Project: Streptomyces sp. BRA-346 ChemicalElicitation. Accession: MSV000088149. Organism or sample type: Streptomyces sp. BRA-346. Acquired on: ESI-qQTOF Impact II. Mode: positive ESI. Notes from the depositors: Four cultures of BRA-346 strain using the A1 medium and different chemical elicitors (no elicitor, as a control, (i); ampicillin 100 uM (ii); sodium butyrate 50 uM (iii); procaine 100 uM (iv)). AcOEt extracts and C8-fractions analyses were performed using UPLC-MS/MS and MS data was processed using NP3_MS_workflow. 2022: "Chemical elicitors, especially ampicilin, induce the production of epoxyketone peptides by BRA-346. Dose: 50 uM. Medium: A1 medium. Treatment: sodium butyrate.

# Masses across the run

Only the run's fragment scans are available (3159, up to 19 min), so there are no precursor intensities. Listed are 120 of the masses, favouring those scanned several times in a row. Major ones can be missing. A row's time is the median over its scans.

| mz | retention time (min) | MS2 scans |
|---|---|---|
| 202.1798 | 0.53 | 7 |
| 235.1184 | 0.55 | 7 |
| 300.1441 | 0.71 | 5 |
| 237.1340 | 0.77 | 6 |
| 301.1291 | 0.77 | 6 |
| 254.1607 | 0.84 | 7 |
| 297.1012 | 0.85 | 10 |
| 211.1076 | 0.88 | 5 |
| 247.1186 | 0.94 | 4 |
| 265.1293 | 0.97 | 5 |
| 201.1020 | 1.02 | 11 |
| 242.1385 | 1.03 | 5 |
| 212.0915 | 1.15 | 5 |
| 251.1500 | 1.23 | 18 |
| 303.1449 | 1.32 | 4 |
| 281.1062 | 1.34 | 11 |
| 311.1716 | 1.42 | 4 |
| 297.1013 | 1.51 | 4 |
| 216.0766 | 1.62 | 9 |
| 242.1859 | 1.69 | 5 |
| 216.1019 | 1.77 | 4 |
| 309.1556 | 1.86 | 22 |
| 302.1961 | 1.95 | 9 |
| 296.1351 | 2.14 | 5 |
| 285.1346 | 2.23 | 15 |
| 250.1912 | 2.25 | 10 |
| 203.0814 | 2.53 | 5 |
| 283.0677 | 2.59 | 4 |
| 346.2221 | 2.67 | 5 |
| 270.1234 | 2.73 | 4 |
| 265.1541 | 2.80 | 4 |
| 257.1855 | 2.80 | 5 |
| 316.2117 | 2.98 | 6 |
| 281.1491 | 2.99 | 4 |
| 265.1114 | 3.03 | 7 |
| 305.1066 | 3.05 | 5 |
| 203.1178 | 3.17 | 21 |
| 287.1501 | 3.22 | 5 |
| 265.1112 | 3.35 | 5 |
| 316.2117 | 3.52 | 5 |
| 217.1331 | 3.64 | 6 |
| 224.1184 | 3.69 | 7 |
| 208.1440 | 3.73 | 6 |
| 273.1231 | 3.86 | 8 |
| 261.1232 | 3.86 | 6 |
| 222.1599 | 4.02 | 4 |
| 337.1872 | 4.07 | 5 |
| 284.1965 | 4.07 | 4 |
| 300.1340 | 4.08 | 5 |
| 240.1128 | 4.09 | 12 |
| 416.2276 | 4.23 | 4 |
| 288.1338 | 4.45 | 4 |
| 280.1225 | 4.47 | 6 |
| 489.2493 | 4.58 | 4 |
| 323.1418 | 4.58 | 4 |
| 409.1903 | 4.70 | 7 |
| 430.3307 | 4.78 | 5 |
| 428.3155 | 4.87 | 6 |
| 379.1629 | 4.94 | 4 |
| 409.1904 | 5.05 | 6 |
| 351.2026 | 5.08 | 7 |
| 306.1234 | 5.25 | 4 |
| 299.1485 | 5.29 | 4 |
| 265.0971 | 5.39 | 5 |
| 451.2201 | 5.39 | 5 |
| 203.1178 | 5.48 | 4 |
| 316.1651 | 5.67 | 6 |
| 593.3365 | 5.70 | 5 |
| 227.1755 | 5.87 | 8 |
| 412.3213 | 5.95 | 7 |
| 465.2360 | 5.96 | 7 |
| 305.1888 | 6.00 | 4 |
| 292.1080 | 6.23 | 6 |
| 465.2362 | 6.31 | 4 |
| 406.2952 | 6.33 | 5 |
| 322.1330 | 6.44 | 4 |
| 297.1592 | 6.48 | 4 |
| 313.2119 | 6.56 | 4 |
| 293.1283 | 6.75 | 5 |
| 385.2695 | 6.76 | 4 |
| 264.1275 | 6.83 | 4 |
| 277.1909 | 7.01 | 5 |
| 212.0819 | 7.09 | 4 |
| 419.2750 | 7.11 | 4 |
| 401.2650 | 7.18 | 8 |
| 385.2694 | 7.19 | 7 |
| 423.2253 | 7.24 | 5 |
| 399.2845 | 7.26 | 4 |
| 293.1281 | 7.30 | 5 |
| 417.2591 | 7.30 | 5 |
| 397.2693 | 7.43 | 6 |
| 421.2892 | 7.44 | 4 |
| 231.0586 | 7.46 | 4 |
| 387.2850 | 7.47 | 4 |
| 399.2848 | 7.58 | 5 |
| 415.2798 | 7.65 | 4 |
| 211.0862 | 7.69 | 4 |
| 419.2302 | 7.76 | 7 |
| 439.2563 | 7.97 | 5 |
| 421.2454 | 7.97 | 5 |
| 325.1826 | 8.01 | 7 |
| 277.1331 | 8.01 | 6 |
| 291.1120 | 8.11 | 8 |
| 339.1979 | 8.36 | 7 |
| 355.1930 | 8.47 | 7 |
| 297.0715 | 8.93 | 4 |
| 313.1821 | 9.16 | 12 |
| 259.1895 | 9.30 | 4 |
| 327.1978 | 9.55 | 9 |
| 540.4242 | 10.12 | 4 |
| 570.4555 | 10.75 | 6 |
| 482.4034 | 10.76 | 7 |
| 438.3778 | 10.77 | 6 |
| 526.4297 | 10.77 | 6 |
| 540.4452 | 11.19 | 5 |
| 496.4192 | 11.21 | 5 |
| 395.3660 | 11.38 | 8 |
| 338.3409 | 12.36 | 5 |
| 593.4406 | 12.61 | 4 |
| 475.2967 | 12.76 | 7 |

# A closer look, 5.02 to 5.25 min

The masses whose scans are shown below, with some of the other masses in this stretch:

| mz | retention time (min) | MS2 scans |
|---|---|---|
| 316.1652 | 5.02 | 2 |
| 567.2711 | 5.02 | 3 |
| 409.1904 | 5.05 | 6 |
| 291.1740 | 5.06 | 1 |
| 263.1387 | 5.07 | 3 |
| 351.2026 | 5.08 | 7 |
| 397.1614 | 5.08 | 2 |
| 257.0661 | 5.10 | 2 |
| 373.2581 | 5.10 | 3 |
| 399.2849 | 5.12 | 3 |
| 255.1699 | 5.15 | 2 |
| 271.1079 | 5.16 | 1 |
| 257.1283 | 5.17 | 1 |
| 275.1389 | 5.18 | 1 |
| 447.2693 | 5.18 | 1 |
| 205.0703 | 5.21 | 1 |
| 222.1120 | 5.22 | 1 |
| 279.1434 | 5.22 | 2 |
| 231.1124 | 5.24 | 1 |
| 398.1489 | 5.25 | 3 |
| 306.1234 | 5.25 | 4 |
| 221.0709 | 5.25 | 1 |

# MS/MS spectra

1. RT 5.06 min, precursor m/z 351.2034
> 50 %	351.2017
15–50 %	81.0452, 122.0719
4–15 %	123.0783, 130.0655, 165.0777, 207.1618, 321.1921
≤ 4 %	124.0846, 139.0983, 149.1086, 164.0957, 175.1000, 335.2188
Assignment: Losses from the precursor: CH2O to 321.1921. Fragments with one fitting formula: 130.0655 C9H8N+, 81.0452 C4H5N2+.

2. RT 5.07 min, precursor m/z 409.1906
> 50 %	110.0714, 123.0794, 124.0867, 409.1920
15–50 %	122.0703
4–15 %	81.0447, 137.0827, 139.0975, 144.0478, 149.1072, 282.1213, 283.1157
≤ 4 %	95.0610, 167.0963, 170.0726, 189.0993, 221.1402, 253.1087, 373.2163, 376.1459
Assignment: Fragments with one fitting formula: 149.1072 C9H13N2+, 139.0975 C6H11N4+, 124.0867 C6H10N3+.

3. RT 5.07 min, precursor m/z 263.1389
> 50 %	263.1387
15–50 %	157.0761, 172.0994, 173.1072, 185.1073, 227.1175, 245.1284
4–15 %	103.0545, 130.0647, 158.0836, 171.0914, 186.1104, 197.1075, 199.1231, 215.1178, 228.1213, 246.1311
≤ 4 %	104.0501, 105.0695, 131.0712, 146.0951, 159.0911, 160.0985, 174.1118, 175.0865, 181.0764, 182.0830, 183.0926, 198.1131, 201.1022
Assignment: Composition C14H19N2O3+; not identified further.
Peaks: 263.1387 = C14H19N2O3+ precursor; 245.1284 = C14H17N2O2+; 227.1175 = C14H15N2O+; 215.1178 = C13H15N2O+; 201.1022 = C12H13N2O+; 199.1231 = C13H15N2+; 197.1075 = C13H13N2+; 185.1073 = C12H13N2+; 183.0926 = C12H11N2+; 175.0865 = C10H11N2O+; 173.1072 = C11H13N2+; 172.0994 = C11H12N2+•; 171.0914 = C11H11N2+; 159.0911 = C10H11N2+; 158.0836 = C10H10N2+•; 157.0761 = C10H9N2+; 131.0712 = C6H11O3+; 130.0647 = C9H8N+; 105.0695 = C8H9+; 103.0545 = C8H7+

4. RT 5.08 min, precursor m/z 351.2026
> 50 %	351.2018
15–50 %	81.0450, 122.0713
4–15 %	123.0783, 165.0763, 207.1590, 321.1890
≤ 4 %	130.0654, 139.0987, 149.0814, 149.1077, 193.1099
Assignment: Fragments with one fitting formula: 149.1077 C9H13N2+, 130.0654 C9H8N+, 81.0450 C4H5N2+. Tentative formulas, best first: C17H27N4O4+, score 0.45.

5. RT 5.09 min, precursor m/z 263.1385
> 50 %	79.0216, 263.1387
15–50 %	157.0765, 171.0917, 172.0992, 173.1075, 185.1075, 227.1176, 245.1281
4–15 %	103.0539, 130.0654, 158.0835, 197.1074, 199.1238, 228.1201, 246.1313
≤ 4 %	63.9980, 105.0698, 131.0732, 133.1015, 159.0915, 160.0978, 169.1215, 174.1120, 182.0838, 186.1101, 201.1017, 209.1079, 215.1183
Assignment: Ion C14H19N2O3+, likely [M+H]+ of C14H18N2O3; structure open.
Peaks: 263.1387 = C14H19N2O3+ precursor; 245.1281 = C14H17N2O2+; 227.1176 = C14H15N2O+; 215.1183 = C13H15N2O+; 201.1017 = C12H13N2O+; 199.1238 = C13H15N2+; 197.1074 = C13H13N2+; 185.1075 = C12H13N2+; 173.1075 = C11H13N2+; 172.0992 = C11H12N2+•; 171.0917 = C11H11N2+; 169.1215 = C10H17O2+; 159.0915 = C10H11N2+; 157.0765 = C10H9N2+; 130.0654 = C9H8N+; 105.0698 = C8H9+; 103.0539 = C8H7+
Candidates for C14H18N2O3 [M+H]+, with the chance of each: 15% Cc1cc2ncc(CC(O)C(O)CO)nc2cc1C (in silico); 85% none of these

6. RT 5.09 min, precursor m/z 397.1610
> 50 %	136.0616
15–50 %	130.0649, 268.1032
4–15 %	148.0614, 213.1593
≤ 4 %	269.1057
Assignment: Ion C19H21N6O4+, likely [M+H]+ of C19H20N6O4; structure open. Likely class: Purine nucleosides.
Peaks: 268.1032 = C10H14N5O4+; 148.0614 = C6H6N5+; 136.0616 = C5H6N5+; 130.0649 = C9H8N+
Candidates for C19H20N6O4 [M+H]+, with the chance of each: 22% OCC1OC(n2cnc3c(NCc4c[nH]c5ccccc45)ncnc32)C(O)C1O (in silico); 78% none of these

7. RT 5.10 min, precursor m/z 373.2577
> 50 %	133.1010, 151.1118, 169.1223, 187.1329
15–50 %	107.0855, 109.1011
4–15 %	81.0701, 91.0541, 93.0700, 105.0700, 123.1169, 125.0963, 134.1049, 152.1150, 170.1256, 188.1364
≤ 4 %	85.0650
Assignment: Composition C20H37O6+; not identified further.
Peaks: 187.1329 = C10H19O3+; 169.1223 = C10H17O2+; 151.1118 = C10H15O+; 133.1010 = C10H13+; 125.0963 = C8H13O+; 123.1169 = C9H15+; 109.1011 = C8H13+; 107.0855 = C8H11+; 105.0700 = C8H9+; 93.0700 = C7H9+; 91.0541 = C7H7+; 81.0701 = C6H9+

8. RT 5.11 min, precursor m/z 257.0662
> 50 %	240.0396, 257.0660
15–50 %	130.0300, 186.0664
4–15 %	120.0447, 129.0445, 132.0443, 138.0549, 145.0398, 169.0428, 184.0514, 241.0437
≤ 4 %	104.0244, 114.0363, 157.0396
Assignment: Ion C12H9N4O3+, likely [M+H]+ of C12H8N4O3; structure open.
Peaks: 257.0660 = C12H9N4O3+ precursor; 186.0664 = C10H8N3O+; 145.0398 = C8H5N2O+; 132.0443 = C8H6NO+; 129.0445 = C8H5N2+; 120.0447 = C7H6NO+

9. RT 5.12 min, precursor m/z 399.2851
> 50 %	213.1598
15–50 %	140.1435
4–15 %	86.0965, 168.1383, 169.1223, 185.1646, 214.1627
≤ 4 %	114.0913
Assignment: Tentative formulas, best first: C21H39N2O5+, score 0.85. Top candidate: [M+H]+ of C21H38N2O5. Assuming C21H39N2O5+: peaks explained: 213.1598 C11H21N2O2+, 185.1646 C10H21N2O+, 169.1223 C10H17O2+, 168.1383 C10H18NO+, 140.1435 C9H18N+, 86.0965 C5H12N+.

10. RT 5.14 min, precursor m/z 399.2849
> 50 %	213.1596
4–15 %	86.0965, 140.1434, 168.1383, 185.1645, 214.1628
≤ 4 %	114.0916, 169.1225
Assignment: Tentative formulas, best first: C21H39N2O5+, score 0.84. Top candidate: [M+H]+ of C21H38N2O5. Assuming C21H39N2O5+: assigned ions: 213.1596 C11H21N2O2+, 185.1645 C10H21N2O+, 168.1383 C10H18NO+, 140.1434 C9H18N+, 86.0965 C5H12N+.

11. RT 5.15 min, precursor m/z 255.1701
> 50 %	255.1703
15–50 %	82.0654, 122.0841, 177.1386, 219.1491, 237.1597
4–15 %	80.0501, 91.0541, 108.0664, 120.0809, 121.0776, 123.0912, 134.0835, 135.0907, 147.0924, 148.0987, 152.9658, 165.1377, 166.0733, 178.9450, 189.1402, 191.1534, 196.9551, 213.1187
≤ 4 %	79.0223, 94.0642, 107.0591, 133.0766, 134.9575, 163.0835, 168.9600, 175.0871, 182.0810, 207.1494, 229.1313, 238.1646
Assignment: Ion formula probably C13H23N2O3+.
Peaks: 255.1703 = C13H23N2O3+ precursor; 237.1597 = C13H21N2O2+; 219.1491 = C13H19N2O+; 207.1494 = C12H19N2O+; 191.1534 = C12H19N2+; 182.0810 = C9H12NO3+; 177.1386 = C11H17N2+; 175.0871 = C10H11N2O+; 166.0733 = C8H10N2O2+•; 165.1377 = C10H17N2+; 148.0987 = C9H12N2+•; 135.0907 = C8H11N2+; 134.0835 = C8H10N2+•; 133.0766 = C8H9N2+; 123.0912 = C7H11N2+; 122.0841 = C7H10N2+•; 120.0809 = C8H10N+; 108.0664 = C3H10NO3+; 94.0642 = C6H8N+; 91.0541 = C7H7+; 82.0654 = C5H8N+; 80.0501 = C5H6N+

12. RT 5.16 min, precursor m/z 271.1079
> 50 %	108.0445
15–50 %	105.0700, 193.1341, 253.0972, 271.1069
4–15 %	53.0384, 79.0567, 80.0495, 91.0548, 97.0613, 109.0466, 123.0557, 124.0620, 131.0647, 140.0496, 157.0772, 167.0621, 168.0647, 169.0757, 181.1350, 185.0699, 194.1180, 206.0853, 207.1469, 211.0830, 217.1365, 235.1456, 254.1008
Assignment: Ion C15H15N2O3+, likely [M+H]+ of C15H14N2O3; structure open.
Peaks: 271.1069 = C15H15N2O3+ precursor; 253.0972 = C15H13N2O2+; 185.0699 = C11H9N2O+; 169.0757 = C11H9N2+; 168.0647 = C8H10NO3+; 140.0496 = C10H6N+; 123.0557 = C6H7N2O+; 108.0445 = C6H6NO+; 105.0700 = C8H9+; 91.0548 = C7H7+; 80.0495 = C5H6N+; 53.0384 = C4H5+

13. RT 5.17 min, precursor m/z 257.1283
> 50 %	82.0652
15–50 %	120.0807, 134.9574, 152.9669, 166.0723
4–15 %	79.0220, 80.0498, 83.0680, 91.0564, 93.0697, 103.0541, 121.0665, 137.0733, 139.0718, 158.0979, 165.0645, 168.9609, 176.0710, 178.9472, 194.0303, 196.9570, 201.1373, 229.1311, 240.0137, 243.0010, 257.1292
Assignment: Composition C15H17N2O2+; not identified further. Likely class: Carboxylic acids and derivatives.
Peaks: 257.1292 = C15H17N2O2+ precursor; 176.0710 = C10H10NO2+; 120.0807 = C8H10N+; 103.0541 = C8H7+; 93.0697 = C7H9+; 82.0652 = C5H8N+; 80.0498 = C5H6N+

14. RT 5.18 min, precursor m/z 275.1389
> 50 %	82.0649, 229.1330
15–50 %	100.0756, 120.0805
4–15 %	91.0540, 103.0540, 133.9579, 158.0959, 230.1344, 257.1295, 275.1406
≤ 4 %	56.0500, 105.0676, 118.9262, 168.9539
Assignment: Ion C15H19N2O3+, likely [M+H]+ of C15H18N2O3; structure open. Likely class: Carboxylic acids and derivatives.
Peaks: 275.1406 = C15H19N2O3+ precursor; 257.1295 = C15H17N2O2+; 229.1330 = C14H17N2O+; 158.0959 = C11H12N+; 120.0805 = C8H10N+; 103.0540 = C8H7+; 100.0756 = C5H10NO+; 91.0540 = C7H7+; 82.0649 = C5H8N+

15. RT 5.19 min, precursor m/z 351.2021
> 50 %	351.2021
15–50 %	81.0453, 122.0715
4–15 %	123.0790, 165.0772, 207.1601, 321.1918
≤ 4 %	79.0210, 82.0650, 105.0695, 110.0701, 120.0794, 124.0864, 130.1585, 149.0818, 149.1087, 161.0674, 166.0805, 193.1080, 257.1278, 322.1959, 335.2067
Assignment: Losses from the precursor: CH2O to 321.1918. Fragments with one fitting formula: 124.0864 C6H10N3+, 82.0650 C5H8N+, 81.0453 C4H5N2+. Tentative formulas, best first: C17H27N4O4+, score 0.27.

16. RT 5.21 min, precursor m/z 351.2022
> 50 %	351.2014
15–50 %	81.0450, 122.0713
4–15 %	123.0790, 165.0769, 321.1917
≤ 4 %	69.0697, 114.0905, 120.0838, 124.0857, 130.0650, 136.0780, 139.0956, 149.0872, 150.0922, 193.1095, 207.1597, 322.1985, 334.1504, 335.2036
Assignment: Losses from the precursor: CH2O to 321.1917. Fragments with one fitting formula: 81.0450 C4H5N2+. Tentative formulas, best first: C17H27N4O4+, score 0.40.

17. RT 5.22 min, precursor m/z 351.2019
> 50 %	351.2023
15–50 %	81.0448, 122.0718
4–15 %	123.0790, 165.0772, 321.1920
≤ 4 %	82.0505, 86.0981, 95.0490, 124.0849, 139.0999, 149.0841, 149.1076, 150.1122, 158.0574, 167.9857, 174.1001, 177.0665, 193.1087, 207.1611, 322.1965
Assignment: Losses from the precursor: CH2O to 321.1920. Fragments with one fitting formula: 149.1076 C9H13N2+, 81.0448 C4H5N2+. Tentative formulas, best first: C17H27N4O4+, score 0.26.

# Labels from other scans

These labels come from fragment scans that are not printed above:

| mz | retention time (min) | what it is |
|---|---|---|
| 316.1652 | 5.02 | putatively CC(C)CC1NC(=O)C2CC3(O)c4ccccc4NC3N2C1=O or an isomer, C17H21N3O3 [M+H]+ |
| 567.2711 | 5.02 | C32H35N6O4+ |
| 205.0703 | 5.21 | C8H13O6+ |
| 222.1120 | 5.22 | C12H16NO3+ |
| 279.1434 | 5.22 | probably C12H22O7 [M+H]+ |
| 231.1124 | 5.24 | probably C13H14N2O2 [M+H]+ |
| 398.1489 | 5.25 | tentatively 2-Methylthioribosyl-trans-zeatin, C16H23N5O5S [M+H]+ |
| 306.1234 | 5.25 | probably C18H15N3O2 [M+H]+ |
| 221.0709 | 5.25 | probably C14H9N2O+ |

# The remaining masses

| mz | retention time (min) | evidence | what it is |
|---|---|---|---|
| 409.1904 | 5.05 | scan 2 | no label |
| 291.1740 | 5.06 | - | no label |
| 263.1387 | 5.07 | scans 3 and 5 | probably C14H18N2O3 [M+H]+ |
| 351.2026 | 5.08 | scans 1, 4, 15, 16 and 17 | no label |
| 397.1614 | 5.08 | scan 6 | probably C19H20N6O4 [M+H]+ |
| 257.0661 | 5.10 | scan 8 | probably C12H8N4O3 [M+H]+ |
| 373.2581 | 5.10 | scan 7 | C20H37O6+ |
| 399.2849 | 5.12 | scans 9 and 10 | no label |
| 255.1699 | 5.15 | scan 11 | tentatively C13H23N2O3+ |
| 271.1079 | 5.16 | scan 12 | probably C15H14N2O3 [M+H]+ |
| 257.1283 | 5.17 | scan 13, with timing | probably [M+H-H2O]+ of the molecule that gives 275.1389 (C15H18N2O3) |
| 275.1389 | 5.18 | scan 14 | probably C15H18N2O3 [M+H]+ |
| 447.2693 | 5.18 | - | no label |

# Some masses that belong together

- At 5.18 min, 2 masses probably come from one molecule, C15H18N2O3: 275.1389 [M+H]+ and 257.1283 [M+H-H2O]+.